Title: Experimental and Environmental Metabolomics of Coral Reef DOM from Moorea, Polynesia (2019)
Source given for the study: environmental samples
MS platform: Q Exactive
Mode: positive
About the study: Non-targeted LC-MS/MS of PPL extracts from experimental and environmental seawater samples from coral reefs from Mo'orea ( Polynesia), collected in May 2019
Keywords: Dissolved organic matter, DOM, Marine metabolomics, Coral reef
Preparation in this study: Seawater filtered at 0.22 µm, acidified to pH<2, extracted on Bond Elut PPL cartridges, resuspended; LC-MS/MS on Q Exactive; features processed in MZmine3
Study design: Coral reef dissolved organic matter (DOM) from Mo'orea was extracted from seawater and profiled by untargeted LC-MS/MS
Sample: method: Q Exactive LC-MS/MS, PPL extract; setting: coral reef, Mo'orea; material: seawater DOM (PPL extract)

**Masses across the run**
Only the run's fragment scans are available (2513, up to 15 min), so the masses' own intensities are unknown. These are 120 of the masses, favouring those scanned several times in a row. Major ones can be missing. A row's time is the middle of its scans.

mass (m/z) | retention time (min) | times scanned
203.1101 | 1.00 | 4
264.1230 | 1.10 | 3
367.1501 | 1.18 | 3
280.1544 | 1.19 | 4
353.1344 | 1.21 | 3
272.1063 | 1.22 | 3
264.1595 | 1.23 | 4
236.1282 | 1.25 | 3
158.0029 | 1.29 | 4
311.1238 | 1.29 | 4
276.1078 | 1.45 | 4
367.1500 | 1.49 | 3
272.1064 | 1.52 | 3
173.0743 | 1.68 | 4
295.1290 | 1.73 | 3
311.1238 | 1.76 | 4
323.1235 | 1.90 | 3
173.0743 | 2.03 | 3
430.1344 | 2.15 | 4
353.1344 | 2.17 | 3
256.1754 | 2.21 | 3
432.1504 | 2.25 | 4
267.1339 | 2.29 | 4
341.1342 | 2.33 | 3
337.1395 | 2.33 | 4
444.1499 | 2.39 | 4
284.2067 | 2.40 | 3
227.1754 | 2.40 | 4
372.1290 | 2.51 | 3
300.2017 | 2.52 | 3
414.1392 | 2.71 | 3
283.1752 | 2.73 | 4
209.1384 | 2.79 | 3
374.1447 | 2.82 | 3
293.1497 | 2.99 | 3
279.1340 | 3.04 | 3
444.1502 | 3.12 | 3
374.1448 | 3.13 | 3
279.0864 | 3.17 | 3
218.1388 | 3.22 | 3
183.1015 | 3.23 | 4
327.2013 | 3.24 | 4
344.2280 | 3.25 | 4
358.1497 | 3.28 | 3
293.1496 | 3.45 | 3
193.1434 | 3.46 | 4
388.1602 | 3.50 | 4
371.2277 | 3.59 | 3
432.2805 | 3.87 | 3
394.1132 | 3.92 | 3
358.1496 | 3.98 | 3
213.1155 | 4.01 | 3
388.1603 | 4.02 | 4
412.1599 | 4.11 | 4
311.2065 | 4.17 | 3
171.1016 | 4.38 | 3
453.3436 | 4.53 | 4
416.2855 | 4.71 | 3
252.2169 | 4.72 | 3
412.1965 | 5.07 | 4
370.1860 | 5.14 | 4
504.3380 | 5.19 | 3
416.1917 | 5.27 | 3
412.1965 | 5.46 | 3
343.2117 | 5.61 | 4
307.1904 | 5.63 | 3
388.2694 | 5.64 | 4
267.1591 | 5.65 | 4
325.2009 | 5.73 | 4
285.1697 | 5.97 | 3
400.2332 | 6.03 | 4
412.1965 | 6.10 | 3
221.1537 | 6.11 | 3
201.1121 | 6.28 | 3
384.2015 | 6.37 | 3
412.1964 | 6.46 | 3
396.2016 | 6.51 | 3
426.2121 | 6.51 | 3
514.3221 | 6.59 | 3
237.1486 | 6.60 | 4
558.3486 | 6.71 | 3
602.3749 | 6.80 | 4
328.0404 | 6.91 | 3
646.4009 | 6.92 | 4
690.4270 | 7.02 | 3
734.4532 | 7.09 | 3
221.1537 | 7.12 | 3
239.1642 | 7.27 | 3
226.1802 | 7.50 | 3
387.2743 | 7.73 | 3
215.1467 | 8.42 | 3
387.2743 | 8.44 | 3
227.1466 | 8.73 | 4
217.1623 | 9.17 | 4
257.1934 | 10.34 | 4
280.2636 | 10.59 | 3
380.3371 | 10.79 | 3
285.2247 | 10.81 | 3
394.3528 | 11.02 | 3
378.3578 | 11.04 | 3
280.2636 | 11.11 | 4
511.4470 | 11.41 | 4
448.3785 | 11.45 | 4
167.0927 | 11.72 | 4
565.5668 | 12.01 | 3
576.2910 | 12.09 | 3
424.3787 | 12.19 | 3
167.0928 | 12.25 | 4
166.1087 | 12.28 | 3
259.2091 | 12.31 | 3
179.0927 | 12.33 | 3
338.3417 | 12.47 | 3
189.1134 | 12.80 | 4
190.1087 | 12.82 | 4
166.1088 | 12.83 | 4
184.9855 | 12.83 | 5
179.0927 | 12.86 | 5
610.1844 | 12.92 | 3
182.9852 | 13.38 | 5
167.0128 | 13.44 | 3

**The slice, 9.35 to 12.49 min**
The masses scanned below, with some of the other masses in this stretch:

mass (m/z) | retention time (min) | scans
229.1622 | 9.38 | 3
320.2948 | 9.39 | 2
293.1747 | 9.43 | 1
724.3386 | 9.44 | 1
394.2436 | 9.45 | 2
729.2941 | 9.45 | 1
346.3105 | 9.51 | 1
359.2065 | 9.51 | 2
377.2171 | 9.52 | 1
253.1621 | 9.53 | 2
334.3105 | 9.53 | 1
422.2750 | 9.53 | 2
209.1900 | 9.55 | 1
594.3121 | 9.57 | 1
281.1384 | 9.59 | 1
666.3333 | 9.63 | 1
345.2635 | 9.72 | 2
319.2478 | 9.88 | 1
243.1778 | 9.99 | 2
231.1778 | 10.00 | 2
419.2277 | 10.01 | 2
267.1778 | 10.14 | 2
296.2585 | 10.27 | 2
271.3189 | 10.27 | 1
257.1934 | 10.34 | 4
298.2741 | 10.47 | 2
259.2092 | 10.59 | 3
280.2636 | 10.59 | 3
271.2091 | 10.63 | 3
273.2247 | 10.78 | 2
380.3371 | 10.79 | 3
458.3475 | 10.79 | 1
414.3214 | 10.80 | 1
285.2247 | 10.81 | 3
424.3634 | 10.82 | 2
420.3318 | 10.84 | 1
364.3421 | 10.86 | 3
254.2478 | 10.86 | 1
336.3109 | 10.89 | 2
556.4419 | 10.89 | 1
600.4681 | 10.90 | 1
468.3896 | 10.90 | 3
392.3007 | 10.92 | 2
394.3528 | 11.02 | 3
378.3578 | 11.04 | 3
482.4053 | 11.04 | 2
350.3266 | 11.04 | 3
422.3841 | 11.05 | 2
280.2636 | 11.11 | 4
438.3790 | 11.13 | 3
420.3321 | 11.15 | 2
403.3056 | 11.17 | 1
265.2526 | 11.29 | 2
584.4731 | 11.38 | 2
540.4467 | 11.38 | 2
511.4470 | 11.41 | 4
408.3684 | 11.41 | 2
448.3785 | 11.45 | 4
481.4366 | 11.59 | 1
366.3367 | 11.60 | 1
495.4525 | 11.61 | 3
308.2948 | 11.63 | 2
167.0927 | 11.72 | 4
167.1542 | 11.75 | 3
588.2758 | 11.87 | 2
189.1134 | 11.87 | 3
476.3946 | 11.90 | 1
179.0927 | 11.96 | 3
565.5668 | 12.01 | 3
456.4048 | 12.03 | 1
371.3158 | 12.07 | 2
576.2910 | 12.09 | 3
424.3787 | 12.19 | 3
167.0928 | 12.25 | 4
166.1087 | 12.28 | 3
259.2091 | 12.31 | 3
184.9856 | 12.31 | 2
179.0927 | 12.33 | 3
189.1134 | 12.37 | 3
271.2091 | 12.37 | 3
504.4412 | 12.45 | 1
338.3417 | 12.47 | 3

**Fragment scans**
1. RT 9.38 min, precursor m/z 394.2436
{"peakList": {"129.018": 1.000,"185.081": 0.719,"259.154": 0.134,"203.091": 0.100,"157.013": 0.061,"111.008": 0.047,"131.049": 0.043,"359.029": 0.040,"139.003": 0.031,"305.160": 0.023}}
Assigned product ions: 259.154 C13H23O5+, 203.091 C9H15O5+, 185.081 C9H13O4+, 157.013 C6H5O5+, 129.018 C5H5O4+, 111.008 C5H3O3+. C18H36NO8+; most likely C18H32O8 as [M+NH4]+. No structure assigned. Confidence 0.98. Class: Carboxylic acids and derivatives.

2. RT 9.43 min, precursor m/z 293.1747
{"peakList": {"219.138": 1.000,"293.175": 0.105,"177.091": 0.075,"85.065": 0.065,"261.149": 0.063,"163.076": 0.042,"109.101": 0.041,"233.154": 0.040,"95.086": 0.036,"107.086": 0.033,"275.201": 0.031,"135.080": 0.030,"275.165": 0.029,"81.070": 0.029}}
The ion is C17H25O4+. Confidence 1.00.

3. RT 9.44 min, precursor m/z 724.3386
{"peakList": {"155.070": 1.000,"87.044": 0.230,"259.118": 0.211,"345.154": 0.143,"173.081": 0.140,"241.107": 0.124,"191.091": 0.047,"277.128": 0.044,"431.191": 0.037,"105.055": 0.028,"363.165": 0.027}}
C32H54NO17+; most likely C32H50O17 as [M+NH4]+. No structure assigned. Confidence 1.00. Class: Carboxylic acids and derivatives.
Ranked candidates for C32H50O17 [M+NH4]+: CC(O)CC(=O)OC(C)CC(=O)OC(C)CC(=O)OC(C)CC(=O)OC(C)CC(=O)OC(C)CC(=O)OC(C)CC(=O)OC(C)CC(=O)O (in silico): 24%; other: 76%

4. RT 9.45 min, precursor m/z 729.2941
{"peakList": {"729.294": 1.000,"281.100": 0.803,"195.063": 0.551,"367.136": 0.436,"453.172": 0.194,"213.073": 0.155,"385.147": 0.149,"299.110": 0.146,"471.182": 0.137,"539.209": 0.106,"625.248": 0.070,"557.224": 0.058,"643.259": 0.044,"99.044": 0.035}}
Appears at about the same time as scan 3, and together they fit one molecule, C32H50O17, as [M+NH4]+ there and [M+Na]+ here. The ion is then C32H50NaO17+.
Ranked candidates for C32H50O17 [M+Na]+: CC(O)CC(=O)OC(C)CC(=O)OC(C)CC(=O)OC(C)CC(=O)OC(C)CC(=O)OC(C)CC(=O)OC(C)CC(=O)OC(C)CC(=O)O (in silico): 23%; other: 77%

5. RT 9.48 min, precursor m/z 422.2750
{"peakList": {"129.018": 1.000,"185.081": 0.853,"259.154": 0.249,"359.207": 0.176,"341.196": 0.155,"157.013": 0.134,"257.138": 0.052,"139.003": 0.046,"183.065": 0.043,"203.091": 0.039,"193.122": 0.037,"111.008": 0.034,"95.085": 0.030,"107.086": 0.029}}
Assigned product ions: 359.207 C18H31O7+, 341.196 C18H29O6+, 259.154 C13H23O5+, 185.081 C9H13O4+, 157.013 C6H5O5+, 129.018 C5H5O4+. C20H40NO8+; most likely C20H36O8 as [M+NH4]+. No structure assigned. Confidence 0.98. Class: Carboxylic acids and derivatives.

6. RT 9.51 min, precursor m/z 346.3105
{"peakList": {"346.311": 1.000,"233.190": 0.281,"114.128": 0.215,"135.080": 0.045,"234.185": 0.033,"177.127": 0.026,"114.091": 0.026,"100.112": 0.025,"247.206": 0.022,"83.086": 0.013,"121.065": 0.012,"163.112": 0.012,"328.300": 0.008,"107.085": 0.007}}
C23H40NO+; most likely C23H39NO as [M+H]+. No structure assigned. Confidence 0.74.

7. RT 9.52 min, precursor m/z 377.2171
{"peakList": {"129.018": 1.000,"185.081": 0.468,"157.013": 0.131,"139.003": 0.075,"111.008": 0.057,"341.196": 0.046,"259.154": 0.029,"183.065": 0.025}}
Elutes with scan 1, and together they fit one molecule, C18H32O8, as [M+NH4]+ there and [M+H]+ here. So this ion is probably C18H33O8+.

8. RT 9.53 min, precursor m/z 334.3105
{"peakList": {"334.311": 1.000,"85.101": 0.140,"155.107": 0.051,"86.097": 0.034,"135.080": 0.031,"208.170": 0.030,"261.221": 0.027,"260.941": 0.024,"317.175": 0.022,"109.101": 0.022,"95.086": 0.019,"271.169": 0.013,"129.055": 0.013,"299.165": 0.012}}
The ion is C22H40NO+. Confidence 0.97.

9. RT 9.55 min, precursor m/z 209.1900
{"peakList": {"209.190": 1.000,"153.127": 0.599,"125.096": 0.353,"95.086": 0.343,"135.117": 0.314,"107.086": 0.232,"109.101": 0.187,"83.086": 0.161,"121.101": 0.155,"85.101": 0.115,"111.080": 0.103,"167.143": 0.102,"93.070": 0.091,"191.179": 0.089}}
Fragments: 153.127 C10H17O+, 125.096 C8H13O+, 95.086 C7H11+. The ion is C14H25O+. Confidence 1.00.

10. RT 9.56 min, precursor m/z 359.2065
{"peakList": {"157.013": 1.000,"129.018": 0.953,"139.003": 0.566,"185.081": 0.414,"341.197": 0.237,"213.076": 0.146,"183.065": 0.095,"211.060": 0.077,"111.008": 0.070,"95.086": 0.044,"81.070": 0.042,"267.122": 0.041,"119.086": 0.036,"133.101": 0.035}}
Appears at about the same time as scan 1, and together they fit one molecule, C18H32O8, as [M+NH4]+ there and [M+H-H2O]+ here. The ion is then C18H31O7+.

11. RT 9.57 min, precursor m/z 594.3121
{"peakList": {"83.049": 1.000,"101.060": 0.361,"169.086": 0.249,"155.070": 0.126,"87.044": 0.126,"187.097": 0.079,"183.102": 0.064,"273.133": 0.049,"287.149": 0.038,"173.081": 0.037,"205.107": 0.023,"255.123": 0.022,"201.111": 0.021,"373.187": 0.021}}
Fragments: 169.086 C9H13O3+, 155.070 C8H11O3+, 101.060 C5H9O2+, 83.049 C5H7O+. C27H48NO13+; most likely C27H44O13 as [M+NH4]+. No structure assigned. Confidence 0.99.

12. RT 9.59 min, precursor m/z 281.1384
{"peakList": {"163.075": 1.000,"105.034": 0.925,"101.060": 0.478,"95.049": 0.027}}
C15H21O5+; most likely C15H20O5 as [M+H]+. No structure assigned. Confidence 0.98. Class: Benzene and substituted derivatives.

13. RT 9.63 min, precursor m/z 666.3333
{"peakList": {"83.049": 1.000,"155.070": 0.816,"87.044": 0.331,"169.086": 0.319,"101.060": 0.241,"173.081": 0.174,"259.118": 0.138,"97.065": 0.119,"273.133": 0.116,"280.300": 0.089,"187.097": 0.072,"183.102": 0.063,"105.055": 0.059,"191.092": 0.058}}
C30H52NO15+; most likely C30H48O15 as [M+NH4]+. No structure assigned. Confidence 0.98. Class: Carboxylic acids and derivatives.

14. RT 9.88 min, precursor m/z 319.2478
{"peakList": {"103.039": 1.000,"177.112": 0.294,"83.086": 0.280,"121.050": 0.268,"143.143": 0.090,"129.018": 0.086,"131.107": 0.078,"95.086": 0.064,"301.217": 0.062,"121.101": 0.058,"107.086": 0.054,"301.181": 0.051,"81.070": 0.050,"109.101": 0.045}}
Peaks explained: 103.039 C4H7O3+, 83.086 C6H11+. C17H35O5+; most likely C17H34O5 as [M+H]+. No structure assigned. Confidence 0.98.

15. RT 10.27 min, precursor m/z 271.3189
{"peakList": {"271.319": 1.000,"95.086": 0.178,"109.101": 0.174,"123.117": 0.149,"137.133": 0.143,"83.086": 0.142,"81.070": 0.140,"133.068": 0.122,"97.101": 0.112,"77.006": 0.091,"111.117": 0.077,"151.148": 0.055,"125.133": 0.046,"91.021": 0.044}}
No confident match or formula.

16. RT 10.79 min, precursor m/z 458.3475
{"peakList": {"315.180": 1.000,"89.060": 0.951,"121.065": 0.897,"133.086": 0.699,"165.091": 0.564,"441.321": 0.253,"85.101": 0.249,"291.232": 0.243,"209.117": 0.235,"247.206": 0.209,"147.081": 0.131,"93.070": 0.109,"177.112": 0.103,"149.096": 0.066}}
C25H48NO6+; most likely C25H44O6 as [M+NH4]+. No structure assigned. Confidence 1.00. Class: Benzene and substituted derivatives.
Ranked candidates for C25H44O6 [M+NH4]+: CCCCCCC(C)(C)c1ccc(OCCOCCOCCOCCOCCO)cc1: 28%; CCCCCCCCCc1ccc(OCCOCCOCCOCCOCCO)cc1: 14%; other: 58%

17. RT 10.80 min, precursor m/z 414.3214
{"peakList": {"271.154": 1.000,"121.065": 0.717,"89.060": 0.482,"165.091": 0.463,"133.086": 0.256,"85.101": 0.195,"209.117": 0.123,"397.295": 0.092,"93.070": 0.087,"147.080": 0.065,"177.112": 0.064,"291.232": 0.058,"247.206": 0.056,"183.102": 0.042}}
C23H44NO5+; most likely C23H40O5 as [M+NH4]+. No structure assigned. Confidence 1.00.

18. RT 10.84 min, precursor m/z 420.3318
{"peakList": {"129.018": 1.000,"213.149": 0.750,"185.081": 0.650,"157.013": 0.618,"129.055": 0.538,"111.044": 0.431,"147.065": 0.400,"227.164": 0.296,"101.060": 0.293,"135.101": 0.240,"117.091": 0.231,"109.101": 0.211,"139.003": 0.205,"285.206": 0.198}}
Best ion formula, uncertain: C22H46NO6+. Confidence 0.65.

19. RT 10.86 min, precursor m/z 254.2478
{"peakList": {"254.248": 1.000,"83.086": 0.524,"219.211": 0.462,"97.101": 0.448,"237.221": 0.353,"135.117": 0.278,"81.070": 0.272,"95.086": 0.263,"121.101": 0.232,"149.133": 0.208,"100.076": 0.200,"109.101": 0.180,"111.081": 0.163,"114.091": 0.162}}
C16H32NO+; most likely C16H31NO as [M+H]+. No structure assigned. Confidence 0.74. Class: Fatty Acyls.

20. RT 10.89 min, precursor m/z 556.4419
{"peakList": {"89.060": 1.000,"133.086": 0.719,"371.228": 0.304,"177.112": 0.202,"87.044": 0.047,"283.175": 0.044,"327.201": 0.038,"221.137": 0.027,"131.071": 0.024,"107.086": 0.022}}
Likely Octaethylene glycol monododecyl ether, CCCCCCCCCCCCOCCOCCOCCOCCOCCOCCOCCOCCO or a close isomer (C28H58O9, [M+NH4]+). Confidence 0.71. Class: Organooxygen compounds.

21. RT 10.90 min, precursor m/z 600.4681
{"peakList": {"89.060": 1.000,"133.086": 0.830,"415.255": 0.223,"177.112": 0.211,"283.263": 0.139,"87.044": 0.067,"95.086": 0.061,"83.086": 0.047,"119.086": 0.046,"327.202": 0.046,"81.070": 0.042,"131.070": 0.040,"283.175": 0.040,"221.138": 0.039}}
Likely Polidocanol, CCCCCCCCCCCCOCCOCCOCCOCCOCCOCCOCCOCCOCCO or a close isomer (C30H62O10, [M+NH4]+). Confidence 0.83. Class: Organooxygen compounds.

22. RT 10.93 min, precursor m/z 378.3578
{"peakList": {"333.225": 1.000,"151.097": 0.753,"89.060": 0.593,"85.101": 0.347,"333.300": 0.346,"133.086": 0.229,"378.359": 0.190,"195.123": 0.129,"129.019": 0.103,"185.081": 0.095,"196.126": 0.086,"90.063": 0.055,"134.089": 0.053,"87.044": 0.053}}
Fragment formulas: 333.300 C19H41O4+, 151.097 C6H15O4+, 87.044 C4H7O2+, 85.101 C6H13+. Best ion formula, uncertain: C21H48NO4+. Confidence 0.89.

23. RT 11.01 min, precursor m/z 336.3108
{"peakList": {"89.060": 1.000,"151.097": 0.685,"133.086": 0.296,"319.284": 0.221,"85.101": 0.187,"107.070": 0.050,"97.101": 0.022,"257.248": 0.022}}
Peaks explained: 319.284 C18H39O4+, 151.097 C6H15O4+, 107.070 C4H11O3+, 85.101 C6H13+. Likely Triethylene Glycol Monododecyl Ether, CCCCCCCCCCCCOCCOCCOCCO or a close isomer (C18H38O4, [M+NH4]+). Confidence 0.72. Class: Organooxygen compounds.

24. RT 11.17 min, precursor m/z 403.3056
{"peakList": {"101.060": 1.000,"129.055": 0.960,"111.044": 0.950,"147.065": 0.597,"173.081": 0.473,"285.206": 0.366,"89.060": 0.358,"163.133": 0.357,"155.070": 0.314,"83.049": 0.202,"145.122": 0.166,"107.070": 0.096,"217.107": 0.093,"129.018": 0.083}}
Assigned product ions: 285.206 C16H29O4+, 173.081 C8H13O4+, 147.065 C6H11O4+, 129.055 C6H9O3+, 111.044 C6H7O2+, 101.060 C5H9O2+. C22H43O6+; most likely C22H42O6 as [M+H]+. No structure assigned. Confidence 0.99.
Ranked candidates for C22H42O6 [M+H]+: CCCCCCCCOC(=O)CCCCC(=O)OCCOCCOCCCC (in silico): 9%; CCCCOCCOCCOC(=O)CCCCC(=O)OCC(CC)CCCC: 4%; other: 87%

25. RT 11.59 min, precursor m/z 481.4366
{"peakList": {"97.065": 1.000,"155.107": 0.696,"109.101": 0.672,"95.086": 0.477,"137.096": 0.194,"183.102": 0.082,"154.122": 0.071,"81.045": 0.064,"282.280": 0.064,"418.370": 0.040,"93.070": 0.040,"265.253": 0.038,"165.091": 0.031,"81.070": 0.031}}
The ion is C29H57N2O3+. Another ion of the same compound would help confirm this. Confidence 0.94.

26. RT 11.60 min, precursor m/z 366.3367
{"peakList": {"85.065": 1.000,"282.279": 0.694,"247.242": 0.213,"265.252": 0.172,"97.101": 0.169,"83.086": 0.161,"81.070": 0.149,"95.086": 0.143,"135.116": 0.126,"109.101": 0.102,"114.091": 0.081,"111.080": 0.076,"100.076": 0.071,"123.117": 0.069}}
Peaks explained: 282.279 C18H36NO+, 247.242 C18H31+, 85.065 C5H9O+. C23H44NO2+; most likely C23H43NO2 as [M+H]+. No structure assigned. Confidence 0.73.

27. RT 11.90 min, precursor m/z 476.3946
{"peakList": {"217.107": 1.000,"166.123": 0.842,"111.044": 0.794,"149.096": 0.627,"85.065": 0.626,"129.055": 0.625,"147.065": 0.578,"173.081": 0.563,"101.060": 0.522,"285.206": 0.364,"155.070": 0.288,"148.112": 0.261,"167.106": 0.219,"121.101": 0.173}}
The ion is C26H54NO6+. Confidence 0.98.

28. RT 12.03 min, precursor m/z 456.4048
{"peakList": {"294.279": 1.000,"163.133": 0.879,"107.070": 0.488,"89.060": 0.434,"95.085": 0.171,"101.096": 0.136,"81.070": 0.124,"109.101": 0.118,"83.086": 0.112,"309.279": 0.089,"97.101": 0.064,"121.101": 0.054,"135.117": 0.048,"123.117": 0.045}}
Assigned product ions: 294.279 C19H36NO+, 163.133 C8H19O3+, 107.070 C4H11O3+, 101.096 C6H13O+, 95.085 C7H11+, 81.070 C6H9+. Best ion formula, uncertain: C27H54NO4+. Confidence 0.81.

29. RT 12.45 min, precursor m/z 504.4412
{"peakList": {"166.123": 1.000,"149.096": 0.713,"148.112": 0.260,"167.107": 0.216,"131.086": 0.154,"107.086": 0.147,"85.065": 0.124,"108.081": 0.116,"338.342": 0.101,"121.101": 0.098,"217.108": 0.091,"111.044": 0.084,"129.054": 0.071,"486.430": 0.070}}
Peaks explained: 166.123 C10H16NO+, 149.096 C10H13O+, 148.112 C10H14N+. The ion is C32H58NO3+. Confidence 0.98.

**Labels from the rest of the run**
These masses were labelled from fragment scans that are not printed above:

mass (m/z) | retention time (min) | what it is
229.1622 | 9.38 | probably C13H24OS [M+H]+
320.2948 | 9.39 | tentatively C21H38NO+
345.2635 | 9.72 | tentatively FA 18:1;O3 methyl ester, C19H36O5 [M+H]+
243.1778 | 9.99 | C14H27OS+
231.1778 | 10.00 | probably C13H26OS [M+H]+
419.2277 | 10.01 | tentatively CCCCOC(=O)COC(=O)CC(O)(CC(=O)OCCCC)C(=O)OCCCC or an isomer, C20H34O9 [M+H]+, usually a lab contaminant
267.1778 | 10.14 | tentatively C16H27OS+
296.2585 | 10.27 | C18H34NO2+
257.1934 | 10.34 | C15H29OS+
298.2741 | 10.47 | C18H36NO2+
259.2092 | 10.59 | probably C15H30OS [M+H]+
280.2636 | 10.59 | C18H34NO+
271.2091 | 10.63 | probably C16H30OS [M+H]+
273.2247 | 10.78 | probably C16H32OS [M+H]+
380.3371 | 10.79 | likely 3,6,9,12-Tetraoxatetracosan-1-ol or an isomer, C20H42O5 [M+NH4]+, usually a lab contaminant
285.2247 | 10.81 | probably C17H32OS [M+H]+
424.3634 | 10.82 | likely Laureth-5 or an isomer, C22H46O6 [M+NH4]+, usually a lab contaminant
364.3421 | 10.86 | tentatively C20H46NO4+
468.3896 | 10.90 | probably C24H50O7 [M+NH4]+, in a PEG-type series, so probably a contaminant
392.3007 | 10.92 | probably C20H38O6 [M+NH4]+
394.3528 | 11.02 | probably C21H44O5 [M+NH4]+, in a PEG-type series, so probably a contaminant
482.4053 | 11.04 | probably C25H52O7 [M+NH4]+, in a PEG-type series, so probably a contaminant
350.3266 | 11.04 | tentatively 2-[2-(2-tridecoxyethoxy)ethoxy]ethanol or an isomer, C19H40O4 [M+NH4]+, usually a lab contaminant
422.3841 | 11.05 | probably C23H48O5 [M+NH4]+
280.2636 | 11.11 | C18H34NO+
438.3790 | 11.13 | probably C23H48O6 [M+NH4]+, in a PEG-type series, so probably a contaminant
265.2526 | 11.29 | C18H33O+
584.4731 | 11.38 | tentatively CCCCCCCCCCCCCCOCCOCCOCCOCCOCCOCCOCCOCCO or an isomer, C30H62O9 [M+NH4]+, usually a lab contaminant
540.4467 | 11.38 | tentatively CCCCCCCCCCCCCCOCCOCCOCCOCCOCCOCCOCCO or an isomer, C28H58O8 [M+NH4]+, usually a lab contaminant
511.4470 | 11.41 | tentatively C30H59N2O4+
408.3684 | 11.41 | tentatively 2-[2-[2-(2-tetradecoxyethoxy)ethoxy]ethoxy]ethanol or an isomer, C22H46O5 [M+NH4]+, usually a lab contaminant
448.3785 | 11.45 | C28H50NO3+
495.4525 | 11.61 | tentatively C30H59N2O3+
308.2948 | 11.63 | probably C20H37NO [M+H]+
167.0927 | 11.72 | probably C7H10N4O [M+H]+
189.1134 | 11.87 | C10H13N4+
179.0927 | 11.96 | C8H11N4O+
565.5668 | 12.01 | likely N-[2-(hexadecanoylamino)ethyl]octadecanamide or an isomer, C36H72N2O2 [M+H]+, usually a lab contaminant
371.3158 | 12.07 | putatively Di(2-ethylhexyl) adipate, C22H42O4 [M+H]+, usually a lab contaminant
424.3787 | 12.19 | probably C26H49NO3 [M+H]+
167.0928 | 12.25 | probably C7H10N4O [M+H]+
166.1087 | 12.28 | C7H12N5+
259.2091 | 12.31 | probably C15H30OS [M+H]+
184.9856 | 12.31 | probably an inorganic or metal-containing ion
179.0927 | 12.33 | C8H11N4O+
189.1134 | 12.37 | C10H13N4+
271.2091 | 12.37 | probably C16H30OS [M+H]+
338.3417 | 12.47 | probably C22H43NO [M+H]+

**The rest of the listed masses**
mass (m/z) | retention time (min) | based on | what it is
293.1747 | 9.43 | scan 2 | C17H25O4+
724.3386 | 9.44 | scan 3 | probably C32H50O17 [M+NH4]+
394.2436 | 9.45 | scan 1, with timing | probably [M+NH4]+ of the molecule that gives 377.2171 (C18H32O8)
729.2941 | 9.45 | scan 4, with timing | probably [M+Na]+ of the molecule that gives 724.3386 (C32H50O17)
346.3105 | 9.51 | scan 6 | probably C23H39NO [M+H]+
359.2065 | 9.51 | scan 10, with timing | probably [M+H-H2O]+ of the molecule that gives 377.2171 (C18H32O8)
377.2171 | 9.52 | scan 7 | probably C18H32O8 [M+H]+
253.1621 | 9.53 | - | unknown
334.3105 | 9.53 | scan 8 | C22H40NO+
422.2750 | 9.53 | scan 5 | probably C20H36O8 [M+NH4]+
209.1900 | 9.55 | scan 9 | C14H25O+
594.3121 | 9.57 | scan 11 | probably C27H44O13 [M+NH4]+
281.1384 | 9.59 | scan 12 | probably C15H20O5 [M+H]+
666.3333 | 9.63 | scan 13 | probably C30H48O15 [M+NH4]+
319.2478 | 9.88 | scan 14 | probably C17H34O5 [M+H]+
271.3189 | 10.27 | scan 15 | unknown
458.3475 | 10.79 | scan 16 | probably C25H44O6 [M+NH4]+, in a PEG-type series, so probably a contaminant
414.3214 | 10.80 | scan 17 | probably C23H40O5 [M+NH4]+, in a PEG-type series, so probably a contaminant
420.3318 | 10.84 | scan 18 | tentatively C22H46NO6+
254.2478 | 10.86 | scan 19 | probably C16H31NO [M+H]+
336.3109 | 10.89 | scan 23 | likely Triethylene Glycol Monododecyl Ether or an isomer, C18H38O4 [M+NH4]+, usually a lab contaminant
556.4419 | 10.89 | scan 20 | likely Octaethylene glycol monododecyl ether or an isomer, C28H58O9 [M+NH4]+, usually a lab contaminant
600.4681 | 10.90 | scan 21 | likely Polidocanol or an isomer, C30H62O10 [M+NH4]+, usually a lab contaminant
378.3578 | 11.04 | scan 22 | tentatively C21H48NO4+
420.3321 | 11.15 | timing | probably [M+NH4]+ of the molecule that gives 403.3056 (C22H42O6)
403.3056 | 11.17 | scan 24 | probably C22H42O6 [M+H]+
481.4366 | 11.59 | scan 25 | probably C29H57N2O3+
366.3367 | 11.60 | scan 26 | probably C23H43NO2 [M+H]+
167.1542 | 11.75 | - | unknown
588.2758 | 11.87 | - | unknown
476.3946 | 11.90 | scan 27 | C26H54NO6+
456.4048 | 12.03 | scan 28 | tentatively C27H54NO4+
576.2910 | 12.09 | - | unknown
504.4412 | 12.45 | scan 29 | C32H58NO3+

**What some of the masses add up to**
- At 9.44 min, 2 masses probably come from one molecule, C32H50O17: 724.3386 [M+NH4]+ and 729.2941 [M+Na]+.
- At 9.52 min, 3 masses probably come from one molecule, C18H32O8: 377.2171 [M+H]+, 394.2436 [M+NH4]+ and 359.2065 [M+H-H2O]+.
- At 11.17 min, 2 masses probably come from one molecule, C22H42O6: 403.3056 [M+H]+ and 420.3321 [M+NH4]+.